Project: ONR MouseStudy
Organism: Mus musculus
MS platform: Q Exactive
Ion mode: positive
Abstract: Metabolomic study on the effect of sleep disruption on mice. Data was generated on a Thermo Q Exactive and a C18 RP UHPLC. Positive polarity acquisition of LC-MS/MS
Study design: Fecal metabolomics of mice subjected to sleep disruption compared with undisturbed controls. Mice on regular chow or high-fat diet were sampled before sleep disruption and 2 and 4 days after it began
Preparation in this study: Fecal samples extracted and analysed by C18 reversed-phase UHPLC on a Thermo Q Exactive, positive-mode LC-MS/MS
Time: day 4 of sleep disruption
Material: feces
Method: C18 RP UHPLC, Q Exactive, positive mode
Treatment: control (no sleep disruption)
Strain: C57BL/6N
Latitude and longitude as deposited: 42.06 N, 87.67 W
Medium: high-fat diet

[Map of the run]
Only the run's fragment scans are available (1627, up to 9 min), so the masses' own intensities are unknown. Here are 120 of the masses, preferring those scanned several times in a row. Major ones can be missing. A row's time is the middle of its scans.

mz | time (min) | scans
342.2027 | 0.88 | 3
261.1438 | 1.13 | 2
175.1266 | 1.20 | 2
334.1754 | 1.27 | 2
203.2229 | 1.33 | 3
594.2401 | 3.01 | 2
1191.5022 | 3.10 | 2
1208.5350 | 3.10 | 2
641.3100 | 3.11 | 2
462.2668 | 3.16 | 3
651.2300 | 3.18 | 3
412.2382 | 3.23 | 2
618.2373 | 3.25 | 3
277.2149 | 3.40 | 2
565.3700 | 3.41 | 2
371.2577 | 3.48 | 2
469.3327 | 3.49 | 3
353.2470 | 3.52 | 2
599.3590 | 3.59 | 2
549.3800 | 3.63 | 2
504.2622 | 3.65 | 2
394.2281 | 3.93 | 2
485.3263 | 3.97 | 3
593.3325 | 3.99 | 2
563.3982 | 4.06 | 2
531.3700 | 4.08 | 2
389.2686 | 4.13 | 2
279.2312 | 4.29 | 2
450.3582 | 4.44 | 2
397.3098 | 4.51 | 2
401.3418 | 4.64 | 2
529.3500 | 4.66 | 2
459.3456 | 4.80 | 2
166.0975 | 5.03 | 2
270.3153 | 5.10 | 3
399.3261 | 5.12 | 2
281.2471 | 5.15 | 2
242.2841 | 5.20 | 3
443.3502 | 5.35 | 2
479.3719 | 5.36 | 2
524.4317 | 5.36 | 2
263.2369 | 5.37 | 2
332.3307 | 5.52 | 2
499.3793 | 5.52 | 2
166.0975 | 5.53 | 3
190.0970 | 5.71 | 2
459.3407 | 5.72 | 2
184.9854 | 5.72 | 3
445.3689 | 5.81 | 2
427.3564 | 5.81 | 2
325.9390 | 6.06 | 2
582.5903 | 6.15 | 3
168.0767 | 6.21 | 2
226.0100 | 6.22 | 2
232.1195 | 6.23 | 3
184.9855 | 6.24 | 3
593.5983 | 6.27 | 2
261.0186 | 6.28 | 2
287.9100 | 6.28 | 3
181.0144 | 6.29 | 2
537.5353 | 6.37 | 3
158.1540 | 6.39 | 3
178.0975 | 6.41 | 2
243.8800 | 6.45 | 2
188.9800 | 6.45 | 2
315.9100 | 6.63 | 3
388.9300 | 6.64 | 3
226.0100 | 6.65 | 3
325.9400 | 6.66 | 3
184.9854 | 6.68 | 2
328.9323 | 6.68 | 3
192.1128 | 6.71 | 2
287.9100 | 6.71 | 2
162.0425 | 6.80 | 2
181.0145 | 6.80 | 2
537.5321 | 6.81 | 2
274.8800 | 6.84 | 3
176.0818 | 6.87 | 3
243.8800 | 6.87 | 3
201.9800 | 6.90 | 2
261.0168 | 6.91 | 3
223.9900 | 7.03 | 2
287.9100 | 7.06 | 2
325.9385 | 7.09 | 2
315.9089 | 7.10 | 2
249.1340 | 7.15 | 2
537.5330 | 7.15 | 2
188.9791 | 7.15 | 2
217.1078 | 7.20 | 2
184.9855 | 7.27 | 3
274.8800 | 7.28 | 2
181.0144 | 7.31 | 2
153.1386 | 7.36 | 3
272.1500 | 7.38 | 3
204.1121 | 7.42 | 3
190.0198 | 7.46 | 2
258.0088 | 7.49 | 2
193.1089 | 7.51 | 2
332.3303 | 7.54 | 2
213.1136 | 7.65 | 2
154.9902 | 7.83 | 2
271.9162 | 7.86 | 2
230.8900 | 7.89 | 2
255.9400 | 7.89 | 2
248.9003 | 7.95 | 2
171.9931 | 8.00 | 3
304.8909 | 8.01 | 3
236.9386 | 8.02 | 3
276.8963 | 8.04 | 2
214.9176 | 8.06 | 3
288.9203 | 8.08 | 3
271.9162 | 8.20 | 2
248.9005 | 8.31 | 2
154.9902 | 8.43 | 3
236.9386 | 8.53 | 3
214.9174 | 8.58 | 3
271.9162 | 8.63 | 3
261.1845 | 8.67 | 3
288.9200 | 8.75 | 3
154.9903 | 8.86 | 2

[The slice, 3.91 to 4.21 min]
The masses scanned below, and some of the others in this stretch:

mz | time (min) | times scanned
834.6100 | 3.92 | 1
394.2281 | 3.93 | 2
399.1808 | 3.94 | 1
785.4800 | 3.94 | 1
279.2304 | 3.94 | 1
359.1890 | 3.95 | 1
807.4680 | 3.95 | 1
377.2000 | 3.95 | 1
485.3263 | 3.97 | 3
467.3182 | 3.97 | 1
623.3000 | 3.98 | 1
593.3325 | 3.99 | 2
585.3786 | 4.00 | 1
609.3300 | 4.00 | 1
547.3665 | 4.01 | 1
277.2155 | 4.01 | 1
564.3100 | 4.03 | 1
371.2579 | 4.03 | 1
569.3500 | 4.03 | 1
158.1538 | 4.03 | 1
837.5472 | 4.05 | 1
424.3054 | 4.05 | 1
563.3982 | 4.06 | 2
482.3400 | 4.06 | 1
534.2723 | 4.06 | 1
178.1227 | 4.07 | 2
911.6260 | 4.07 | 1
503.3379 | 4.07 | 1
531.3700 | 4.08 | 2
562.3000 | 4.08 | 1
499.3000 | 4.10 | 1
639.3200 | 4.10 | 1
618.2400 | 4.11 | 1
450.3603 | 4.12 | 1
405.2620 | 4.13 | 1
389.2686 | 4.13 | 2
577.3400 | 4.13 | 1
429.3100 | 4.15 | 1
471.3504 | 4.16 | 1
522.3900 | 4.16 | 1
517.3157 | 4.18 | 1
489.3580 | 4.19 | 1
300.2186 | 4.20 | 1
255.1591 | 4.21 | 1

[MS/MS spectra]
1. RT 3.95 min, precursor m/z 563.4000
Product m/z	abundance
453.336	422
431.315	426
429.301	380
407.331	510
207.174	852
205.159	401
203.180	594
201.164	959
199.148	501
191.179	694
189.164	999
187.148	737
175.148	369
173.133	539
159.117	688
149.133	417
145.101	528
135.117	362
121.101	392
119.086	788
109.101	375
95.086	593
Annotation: By mass alone: 173.133 C13H17+, 159.117 C12H15+, 149.133 C11H17+, 145.101 C11H13+, 135.117 C10H15+, 121.101 C9H13+, 119.086 C9H11+, 109.101 C8H13+, 95.086 C7H11+. Ranked ion formulas (unconfirmed): C39H51N2O+ 0.11.

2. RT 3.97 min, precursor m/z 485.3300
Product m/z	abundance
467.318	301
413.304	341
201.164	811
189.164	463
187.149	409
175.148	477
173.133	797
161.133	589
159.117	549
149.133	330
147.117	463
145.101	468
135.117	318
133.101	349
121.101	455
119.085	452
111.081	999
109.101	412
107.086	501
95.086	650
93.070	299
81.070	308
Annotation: Likely formula C30H44O5 ([M+H]+, ion C30H45O5+).
Fragment ions: 81.070: C6H9+; 93.070: C7H9+; 95.086: C7H11+; 107.086: C8H11+; 109.101: C8H13+; 111.081: C7H11O+; 119.085: C9H11+; 121.101: C9H13+; 133.101: C10H13+; 135.117: C10H15+; 145.101: C11H13+; 147.117: C11H15+; 149.133: C11H17+; 159.117: C12H15+; 161.133: C12H17+; 173.133: C13H17+; 175.148: C13H19+; 187.149: C14H19+; 189.164: C14H21+; 201.164: C15H21+; 413.304: C27H41O3+ (loss of C3H4O2); 467.318: C30H43O4+ (loss of H2O)

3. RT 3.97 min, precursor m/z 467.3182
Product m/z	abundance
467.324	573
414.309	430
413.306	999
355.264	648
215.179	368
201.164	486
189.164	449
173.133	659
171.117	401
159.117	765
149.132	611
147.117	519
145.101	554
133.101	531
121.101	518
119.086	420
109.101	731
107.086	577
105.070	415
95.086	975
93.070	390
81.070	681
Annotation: By mass alone: 173.133 C13H17+, 171.117 C13H15+, 159.117 C12H15+, 149.132 C11H17+, 147.117 C11H15+, 145.101 C11H13+, 133.101 C10H13+, 121.101 C9H13+, 119.086 C9H11+, 109.101 C8H13+, 107.086 C8H11+, 105.070 C8H9+, 95.086 C7H11+, 93.070 C7H9+, 81.070 C6H9+. Ranked ion formulas (unconfirmed): C27H47O4S+ 0.36; C30H43O4+ 0.11.

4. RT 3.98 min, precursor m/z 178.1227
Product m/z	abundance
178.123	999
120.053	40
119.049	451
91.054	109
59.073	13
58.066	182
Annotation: Composition C11H16NO+; not identified further. Class: Benzene and substituted derivatives.
Ranked candidates for C11H16NO [M]+: (3-formylphenyl)methyl-trimethylazanium, C[N+](C)(C)Cc1cccc(C=O)c1: 34%; (2-formylphenyl)methyl-trimethylazanium, C[N+](C)(C)Cc1ccccc1C=O: 27%; trimethyl(phenacyl)azanium, C[N+](C)(C)CC(=O)c1ccccc1: 16%; (4-formylphenyl)methyl-trimethylazanium, C[N+](C)(C)Cc1ccc(C=O)cc1: 4%; not listed: 19%
Fragment ions: 58.066: C3H8N+; 91.054: C7H7+ (loss of C4H9NO); 119.049: C8H7O+ (loss of C3H9N); 178.123: C11H16NO+ (precursor)

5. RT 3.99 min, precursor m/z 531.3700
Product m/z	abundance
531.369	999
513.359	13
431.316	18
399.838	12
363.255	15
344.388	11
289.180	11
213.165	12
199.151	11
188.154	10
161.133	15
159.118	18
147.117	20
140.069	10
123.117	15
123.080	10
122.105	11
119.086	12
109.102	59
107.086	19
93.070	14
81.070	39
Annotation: Losses from the precursor: H2O to 513.359. By mass alone: 161.133 C12H17+, 159.118 C12H15+, 147.117 C11H15+, 123.117 C9H15+, 119.086 C9H11+, 109.102 C8H13+, 107.086 C8H11+, 93.070 C7H9+, 81.070 C6H9+. Ranked ion formulas (unconfirmed): C33H47N4O2+ 0.10.

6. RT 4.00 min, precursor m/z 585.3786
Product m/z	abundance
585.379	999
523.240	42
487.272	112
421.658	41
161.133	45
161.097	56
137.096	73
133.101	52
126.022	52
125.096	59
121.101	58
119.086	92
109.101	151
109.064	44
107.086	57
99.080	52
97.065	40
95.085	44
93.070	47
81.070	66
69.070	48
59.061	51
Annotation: Best ion formula, uncertain: C35H53O7+.
Fragment ions: 69.070: C5H9+; 81.070: C6H9+; 93.070: C7H9+; 95.085: C7H11+; 97.065: C6H9O+; 99.080: C6H11O+; 107.086: C8H11+; 109.064: C7H9O+; 109.101: C8H13+; 119.086: C9H11+; 121.101: C9H13+; 125.096: C8H13O+; 133.101: C10H13+; 137.096: C9H13O+; 161.097: C11H13O+; 161.133: C12H17+; 487.272: C28H39O7+ (loss of C7H14); 585.379: C35H53O7+ (precursor)

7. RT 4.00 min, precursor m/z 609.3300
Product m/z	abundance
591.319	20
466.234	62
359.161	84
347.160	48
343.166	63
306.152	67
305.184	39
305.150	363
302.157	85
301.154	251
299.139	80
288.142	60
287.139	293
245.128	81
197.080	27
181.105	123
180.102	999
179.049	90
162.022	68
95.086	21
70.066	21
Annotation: Best ion formula, uncertain: C33H45N4O7+. Class: Tetrapyrroles and derivatives.
Ranked candidates for C33H44N4O7 [M+H]+: CCC1=C(C)C(Cc2[nH]c(Cc3[nH]c(CC4NC(=O)C(C)=C4CCO)c(C)c3CCC(=O)O)c(CCC(=O)O)c2C)NC1=O: 13%; not listed: 87%
Fragment ions: 179.049: C13H7O+; 180.102: C10H14NO2+; 245.128: C14H17N2O2+; 287.139: C16H19N2O3+; 299.139: C17H19N2O3+; 301.154: C17H21N2O3+; 305.150: C16H21N2O4+; 343.166: C19H23N2O4+; 347.160: C18H23N2O5+; 359.161: C19H23N2O5+; 466.234: C26H32N3O5+

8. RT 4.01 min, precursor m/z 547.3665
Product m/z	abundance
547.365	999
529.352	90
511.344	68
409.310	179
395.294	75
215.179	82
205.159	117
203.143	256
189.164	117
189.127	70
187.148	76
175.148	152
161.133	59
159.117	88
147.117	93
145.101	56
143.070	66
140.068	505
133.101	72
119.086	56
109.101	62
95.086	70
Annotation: Best ion formula, uncertain: C32H51O7+. A better scan would help confirm this.
Fragment ions: 95.086: C7H11+; 109.101: C8H13+; 119.086: C9H11+; 133.101: C10H13+; 143.070: C7H11O3+; 145.101: C11H13+; 147.117: C11H15+; 159.117: C12H15+; 161.133: C12H17+; 175.148: C13H19+; 187.148: C14H19+; 189.127: C13H17O+; 189.164: C14H21+; 203.143: C14H19O+; 205.159: C14H21O+; 215.179: C16H23+; 395.294: C27H39O2+; 409.310: C28H41O2+; 511.344: C32H47O5+ (loss of 2 H2O); 529.352: C32H49O6+ (loss of H2O); 547.365: C32H51O7+ (precursor)

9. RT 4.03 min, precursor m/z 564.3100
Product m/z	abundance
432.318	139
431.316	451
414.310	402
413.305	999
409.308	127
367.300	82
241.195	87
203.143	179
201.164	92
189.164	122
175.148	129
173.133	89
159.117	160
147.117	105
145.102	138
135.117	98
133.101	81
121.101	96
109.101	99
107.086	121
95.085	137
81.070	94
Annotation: By mass alone: 173.133 C13H17+, 159.117 C12H15+, 147.117 C11H15+, 145.102 C11H13+, 135.117 C10H15+, 133.101 C10H13+, 121.101 C9H13+, 109.101 C8H13+, 107.086 C8H11+, 95.085 C7H11+, 81.070 C6H9+.

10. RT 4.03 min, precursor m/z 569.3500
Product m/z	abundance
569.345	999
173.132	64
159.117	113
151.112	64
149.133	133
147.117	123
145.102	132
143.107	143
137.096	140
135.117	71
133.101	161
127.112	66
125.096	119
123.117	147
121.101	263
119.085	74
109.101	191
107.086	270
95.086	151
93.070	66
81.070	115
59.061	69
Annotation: By mass alone: 173.132 C13H17+, 159.117 C12H15+, 151.112 C10H15O+, 149.133 C11H17+, 147.117 C11H15+, 145.102 C11H13+, 143.107 C8H15O2+, 135.117 C10H15+, 133.101 C10H13+, 123.117 C9H15+, 121.101 C9H13+, 119.085 C9H11+, 109.101 C8H13+, 107.086 C8H11+, 95.086 C7H11+, 93.070 C7H9+, 81.070 C6H9+, 59.061 C2H7N2+. Ranked ion formulas (unconfirmed): C34H49O7+ 0.09.

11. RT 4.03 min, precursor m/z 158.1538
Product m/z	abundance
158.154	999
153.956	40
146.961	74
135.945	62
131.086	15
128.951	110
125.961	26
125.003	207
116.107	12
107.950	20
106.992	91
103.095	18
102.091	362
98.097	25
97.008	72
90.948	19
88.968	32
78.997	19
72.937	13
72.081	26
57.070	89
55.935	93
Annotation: Likely formula C9H19NO ([M+H]+, ion C9H20NO+).

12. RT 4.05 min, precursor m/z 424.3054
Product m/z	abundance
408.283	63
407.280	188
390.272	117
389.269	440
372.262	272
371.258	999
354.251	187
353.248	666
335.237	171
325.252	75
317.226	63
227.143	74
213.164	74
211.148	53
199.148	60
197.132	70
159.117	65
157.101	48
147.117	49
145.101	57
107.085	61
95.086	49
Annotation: Likely 3-alpha-7-beta-12-keto, CC(CCC(=O)O)C1CCC2C3C(O)CC4CC(O)CCC4(C)C3CC(=O)C12C or a close isomer (C24H38O5, [M+NH4]+).
Ranked candidates for C24H38O5 [M+NH4]+: 3-alpha-7-beta-12-keto, CC(CCC(=O)O)C1CCC2C3C(O)CC4CC(O)CCC4(C)C3CC(=O)C12C: 47%; CC(CCC(=O)O)C1CCC2C3C(=O)C(O)C4CC(O)CCC4(C)C3CCC12C: 5%; 3alpha,12beta-Dihydroxy-11-oxo-5beta-cholan-24-oic Acid, CC(CCC(=O)O)C1CCC2C3CCC4CC(O)CCC4(C)C3C(=O)C(O)C12C: 4%; CC(CCC(=O)O)C1CCC2C3OC(=O)CC4CC(O)CCC4(C)C3CCC12C: 3%; CC(CCC(=O)O)C1CC(=O)C2C3CCC4CC(O)CCC4(C)C3CC(O)C12C: 3%; not listed: 38%
Fragment ions: 95.086: C7H11+; 107.085: C8H11+; 145.101: C11H13+; 147.117: C11H15+; 157.101: C12H13+; 159.117: C12H15+; 197.132: C15H17+; 199.148: C15H19+; 211.148: C16H19+; 213.164: C16H21+; 227.143: C16H19O+; 325.252: C23H33O+; 335.237: C24H31O+; 353.248: C24H33O2+; 371.258: C24H35O3+ (loss of 2 H2O + NH3); 389.269: C24H37O4+ (loss of H2O + NH3); 407.280: C24H39O5+ (loss of NH3)

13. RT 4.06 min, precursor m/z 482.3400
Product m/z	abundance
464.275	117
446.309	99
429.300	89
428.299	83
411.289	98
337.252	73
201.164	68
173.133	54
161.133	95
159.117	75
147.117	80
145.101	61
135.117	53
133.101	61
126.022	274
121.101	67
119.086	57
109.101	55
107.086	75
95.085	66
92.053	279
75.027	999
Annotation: By mass alone: 173.133 C13H17+, 161.133 C12H17+, 159.117 C12H15+, 147.117 C11H15+, 145.101 C11H13+, 135.117 C10H15+, 133.101 C10H13+, 121.101 C9H13+, 119.086 C9H11+, 109.101 C8H13+, 107.086 C8H11+, 95.085 C7H11+.

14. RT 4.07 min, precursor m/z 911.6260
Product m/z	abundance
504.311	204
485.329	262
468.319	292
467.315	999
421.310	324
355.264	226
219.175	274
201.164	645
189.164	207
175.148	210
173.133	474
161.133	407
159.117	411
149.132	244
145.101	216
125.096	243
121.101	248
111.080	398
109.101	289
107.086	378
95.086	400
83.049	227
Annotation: By mass alone: 173.133 C13H17+, 161.133 C12H17+, 159.117 C12H15+, 149.132 C11H17+, 145.101 C11H13+, 121.101 C9H13+, 109.101 C8H13+, 107.086 C8H11+, 95.086 C7H11+.

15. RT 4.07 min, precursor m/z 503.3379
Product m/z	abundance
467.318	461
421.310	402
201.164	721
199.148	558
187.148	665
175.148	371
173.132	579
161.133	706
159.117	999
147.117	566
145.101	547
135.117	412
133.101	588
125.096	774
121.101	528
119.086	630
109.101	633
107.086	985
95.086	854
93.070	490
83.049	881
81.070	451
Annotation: Composition C30H47O6+; not identified further. A better scan would help confirm this.
Ranked candidates for C30H46O6 [M+H]+: Medicagenic acid, CC1(C)CCC2(C(=O)O)CCC3(C)C(=CCC4C5(C)CC(O)C(O)C(C)(C(=O)O)C5CCC43C)C2C1: 7%; ilexgeninA, CC1CCC2(C(=O)O)CCC3(C)C(=CCC4C5(C)CCC(O)C(C)(C(=O)O)C5CCC43C)C2C1(C)O: 3%; 16-Hydroxygypsogenic acid, CC1(C)CCC2(C(=O)O)C(O)CC3(C)C(=CCC4C5(C)CCC(O)C(C)(C(=O)O)C5CCC43C)C2C1: 3%; not listed: 87%
Fragment ions: 81.070: C6H9+; 83.049: C5H7O+; 93.070: C7H9+; 95.086: C7H11+; 107.086: C8H11+; 109.101: C8H13+; 119.086: C9H11+; 121.101: C9H13+; 125.096: C8H13O+; 133.101: C10H13+; 135.117: C10H15+; 145.101: C11H13+; 147.117: C11H15+; 159.117: C12H15+; 161.133: C12H17+; 173.132: C13H17+; 175.148: C13H19+; 187.148: C14H19+; 199.148: C15H19+; 201.164: C15H21+; 421.310: C29H41O2+; 467.318: C30H43O4+ (loss of 2 H2O)

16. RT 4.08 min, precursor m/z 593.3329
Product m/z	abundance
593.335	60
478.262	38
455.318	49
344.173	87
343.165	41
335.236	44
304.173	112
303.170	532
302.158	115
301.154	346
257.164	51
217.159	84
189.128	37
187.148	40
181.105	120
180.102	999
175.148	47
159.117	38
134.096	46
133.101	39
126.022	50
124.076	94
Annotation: Likely formula C33H44N4O6 ([M+H]+, ion C33H45N4O6+). Class: Tetrapyrroles and derivatives.
Ranked candidates for C33H44N4O6 [M+H]+: Urobilinogen, CCC1=C(C)C(Cc2[nH]c(Cc3[nH]c(CC4NC(=O)C(C)=C4CC)c(C)c3CCC(=O)O)c(CCC(=O)O)c2C)NC1=O: 47%; CCC1=C(C)C(Cc2[nH]c(Cc3[nH]c(CC4NC(=O)C(CC)=C4C)c(C)c3CCC(=O)O)c(CCC(=O)O)c2C)NC1=O: 14%; not listed: 39%
Fragment ions: 124.076: C7H10NO+; 134.096: C9H12N+; 175.148: C13H19+; 180.102: C10H14NO2+; 217.159: C15H21O+; 257.164: C16H21N2O+; 301.154: C17H21N2O3+; 303.170: C17H23N2O3+; 335.236: C24H31O+; 343.165: C19H23N2O4+; 593.335: C33H45N4O6+ (precursor)

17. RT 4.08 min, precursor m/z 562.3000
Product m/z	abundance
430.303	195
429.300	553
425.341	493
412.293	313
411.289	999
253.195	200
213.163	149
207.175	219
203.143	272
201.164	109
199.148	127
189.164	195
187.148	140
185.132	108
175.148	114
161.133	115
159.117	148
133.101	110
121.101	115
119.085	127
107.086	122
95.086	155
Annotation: By mass alone: 161.133 C12H17+, 159.117 C12H15+, 133.101 C10H13+, 121.101 C9H13+, 119.085 C9H11+, 107.086 C8H11+, 95.086 C7H11+.

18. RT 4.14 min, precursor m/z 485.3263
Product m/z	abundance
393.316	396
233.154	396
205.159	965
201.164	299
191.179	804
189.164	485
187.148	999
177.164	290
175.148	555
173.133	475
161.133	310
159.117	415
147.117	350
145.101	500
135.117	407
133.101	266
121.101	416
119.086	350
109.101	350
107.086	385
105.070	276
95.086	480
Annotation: Level 3: related to the [M+H-H2O]+ ion of arjunic acid, CC1(C)CCC2(C(=O)O)CCC3(C)C(=CCC4C5(C)CC(O)C(O)C(C)(C)C5CCC43C)C2C1O, with +O -H2 (+13.9793 Da). That gives C30H45O5+. Likely change: CH2 oxidized to a carbonyl. The scaffold is a hypothesis.
Fragment ions: 95.086: C7H11+; 105.070: C8H9+; 107.086: C8H11+; 109.101: C8H13+; 119.086: C9H11+; 121.101: C9H13+; 133.101: C10H13+; 135.117: C10H15+; 145.101: C11H13+; 147.117: C11H15+; 159.117: C12H15+; 161.133: C12H17+; 173.133: C13H17+; 175.148: C13H19+; 177.164: C13H21+; 187.148: C14H19+; 189.164: C14H21+; 191.179: C14H23+; 201.164: C15H21+; 205.159: C14H21O+

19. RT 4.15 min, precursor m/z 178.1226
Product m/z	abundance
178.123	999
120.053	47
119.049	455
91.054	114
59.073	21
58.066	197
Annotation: Composition C11H16NO+; not identified further.
Ranked candidates for C11H16NO [M]+: (3-formylphenyl)methyl-trimethylazanium, C[N+](C)(C)Cc1cccc(C=O)c1: 34%; (2-formylphenyl)methyl-trimethylazanium, C[N+](C)(C)Cc1ccccc1C=O: 27%; trimethyl(phenacyl)azanium, C[N+](C)(C)CC(=O)c1ccccc1: 16%; (4-formylphenyl)methyl-trimethylazanium, C[N+](C)(C)Cc1ccc(C=O)cc1: 4%; not listed: 19%
Fragment ions: 58.066: C3H8N+; 91.054: C7H7+ (loss of C4H9NO); 119.049: C8H7O+ (loss of C3H9N); 178.123: C11H16NO+ (precursor)

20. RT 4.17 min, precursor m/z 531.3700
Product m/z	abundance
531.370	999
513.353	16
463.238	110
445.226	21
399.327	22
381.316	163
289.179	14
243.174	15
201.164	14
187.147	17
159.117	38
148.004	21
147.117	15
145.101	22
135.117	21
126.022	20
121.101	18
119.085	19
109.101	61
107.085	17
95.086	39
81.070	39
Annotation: Best ion formula, uncertain: C32H51O6+. A better scan would help confirm this.
Fragment ions: 81.070: C6H9+; 95.086: C7H11+; 107.085: C8H11+; 109.101: C8H13+; 119.085: C9H11+; 121.101: C9H13+; 135.117: C10H15+; 145.101: C11H13+; 147.117: C11H15+; 159.117: C12H15+; 187.147: C14H19+; 201.164: C15H21+; 243.174: C17H23O+; 289.179: C18H25O3+; 381.316: C27H41O+; 399.327: C27H43O2+; 531.370: C32H51O6+ (precursor)

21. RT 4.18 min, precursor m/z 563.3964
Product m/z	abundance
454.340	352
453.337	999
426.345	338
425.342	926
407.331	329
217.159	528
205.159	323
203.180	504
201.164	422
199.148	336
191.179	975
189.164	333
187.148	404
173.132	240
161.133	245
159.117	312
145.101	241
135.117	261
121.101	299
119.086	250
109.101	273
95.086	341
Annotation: Likely formula C33H54O7 ([M+H]+, ion C33H55O7+).
Fragment ions: 95.086: C7H11+; 109.101: C8H13+; 119.086: C9H11+; 121.101: C9H13+; 135.117: C10H15+; 145.101: C11H13+; 159.117: C12H15+; 161.133: C12H17+; 173.132: C13H17+; 187.148: C14H19+; 189.164: C14H21+; 191.179: C14H23+; 199.148: C15H19+; 201.164: C15H21+; 203.180: C15H23+; 205.159: C14H21O+; 217.159: C15H21O+; 425.342: C29H45O2+; 453.337: C30H45O3+

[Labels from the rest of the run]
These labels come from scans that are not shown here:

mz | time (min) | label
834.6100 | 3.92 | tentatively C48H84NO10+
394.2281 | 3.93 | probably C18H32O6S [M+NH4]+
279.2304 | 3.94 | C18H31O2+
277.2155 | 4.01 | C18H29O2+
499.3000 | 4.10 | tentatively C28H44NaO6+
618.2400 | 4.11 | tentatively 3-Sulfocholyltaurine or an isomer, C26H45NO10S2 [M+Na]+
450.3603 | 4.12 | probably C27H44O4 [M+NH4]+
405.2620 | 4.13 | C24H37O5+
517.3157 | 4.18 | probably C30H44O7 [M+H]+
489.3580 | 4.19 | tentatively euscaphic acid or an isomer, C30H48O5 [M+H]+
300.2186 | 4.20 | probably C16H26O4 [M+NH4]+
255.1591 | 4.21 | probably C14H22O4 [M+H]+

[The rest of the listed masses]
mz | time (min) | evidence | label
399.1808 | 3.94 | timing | probably [M+Na]+ of the molecule that gives 394.2281 (C18H32O6S)
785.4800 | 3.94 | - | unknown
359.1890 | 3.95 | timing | probably [M+H-H2O]+ of the molecule that gives 394.2281 (C18H32O6S)
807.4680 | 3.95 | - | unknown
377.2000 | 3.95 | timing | probably [M+H]+ of the molecule that gives 394.2281 (C18H32O6S)
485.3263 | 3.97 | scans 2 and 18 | probably C30H44O5 [M+H]+
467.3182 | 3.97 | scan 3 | unknown
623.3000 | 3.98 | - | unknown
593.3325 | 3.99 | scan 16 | probably C33H44N4O6 [M+H]+
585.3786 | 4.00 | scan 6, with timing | tentatively C35H53O7+, though it may just be [M+Na]+ of the molecule that gives 563.3982 (C33H54O7)
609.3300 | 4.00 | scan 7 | tentatively C33H45N4O7+
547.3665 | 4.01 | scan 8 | tentatively C32H51O7+
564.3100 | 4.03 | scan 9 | unknown
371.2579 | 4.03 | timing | probably [M+H-2H2O]+ of the molecule that gives 424.3054 (likely 3-alpha-7-beta-12-keto or an isomer)
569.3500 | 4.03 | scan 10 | unknown
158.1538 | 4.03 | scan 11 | probably C9H19NO [M+H]+
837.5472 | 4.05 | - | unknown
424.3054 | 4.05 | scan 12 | likely 3-alpha-7-beta-12-keto or an isomer, C24H38O5 [M+NH4]+
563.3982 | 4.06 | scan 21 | probably C33H54O7 [M+H]+
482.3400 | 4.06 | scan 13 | unknown
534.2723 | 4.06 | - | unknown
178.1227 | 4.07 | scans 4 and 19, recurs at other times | C11H16NO+ (perhaps background, or a peak's tail)
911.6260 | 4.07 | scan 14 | unknown
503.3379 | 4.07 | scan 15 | probably C30H47O6+
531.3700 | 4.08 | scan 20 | tentatively C32H51O6+
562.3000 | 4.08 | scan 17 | unknown
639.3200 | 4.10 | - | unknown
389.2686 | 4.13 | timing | probably [M+H-H2O]+ of the molecule that gives 424.3054 (likely 3-alpha-7-beta-12-keto or an isomer)
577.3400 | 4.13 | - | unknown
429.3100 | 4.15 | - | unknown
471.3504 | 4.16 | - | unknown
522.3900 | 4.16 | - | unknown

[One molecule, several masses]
- At 3.93 min, 4 masses probably come from one molecule, C18H32O6S: 394.2281 [M+NH4]+, 377.2000 [M+H]+, 399.1808 [M+Na]+ and 359.1890 [M+H-H2O]+.
- At 4.05 min, 3 masses probably come from one molecule, likely 3-alpha-7-beta-12-keto or an isomer (C24H38O5): 424.3054 [M+NH4]+, 389.2686 [M+H-H2O]+ and 371.2579 [M+H-2H2O]+.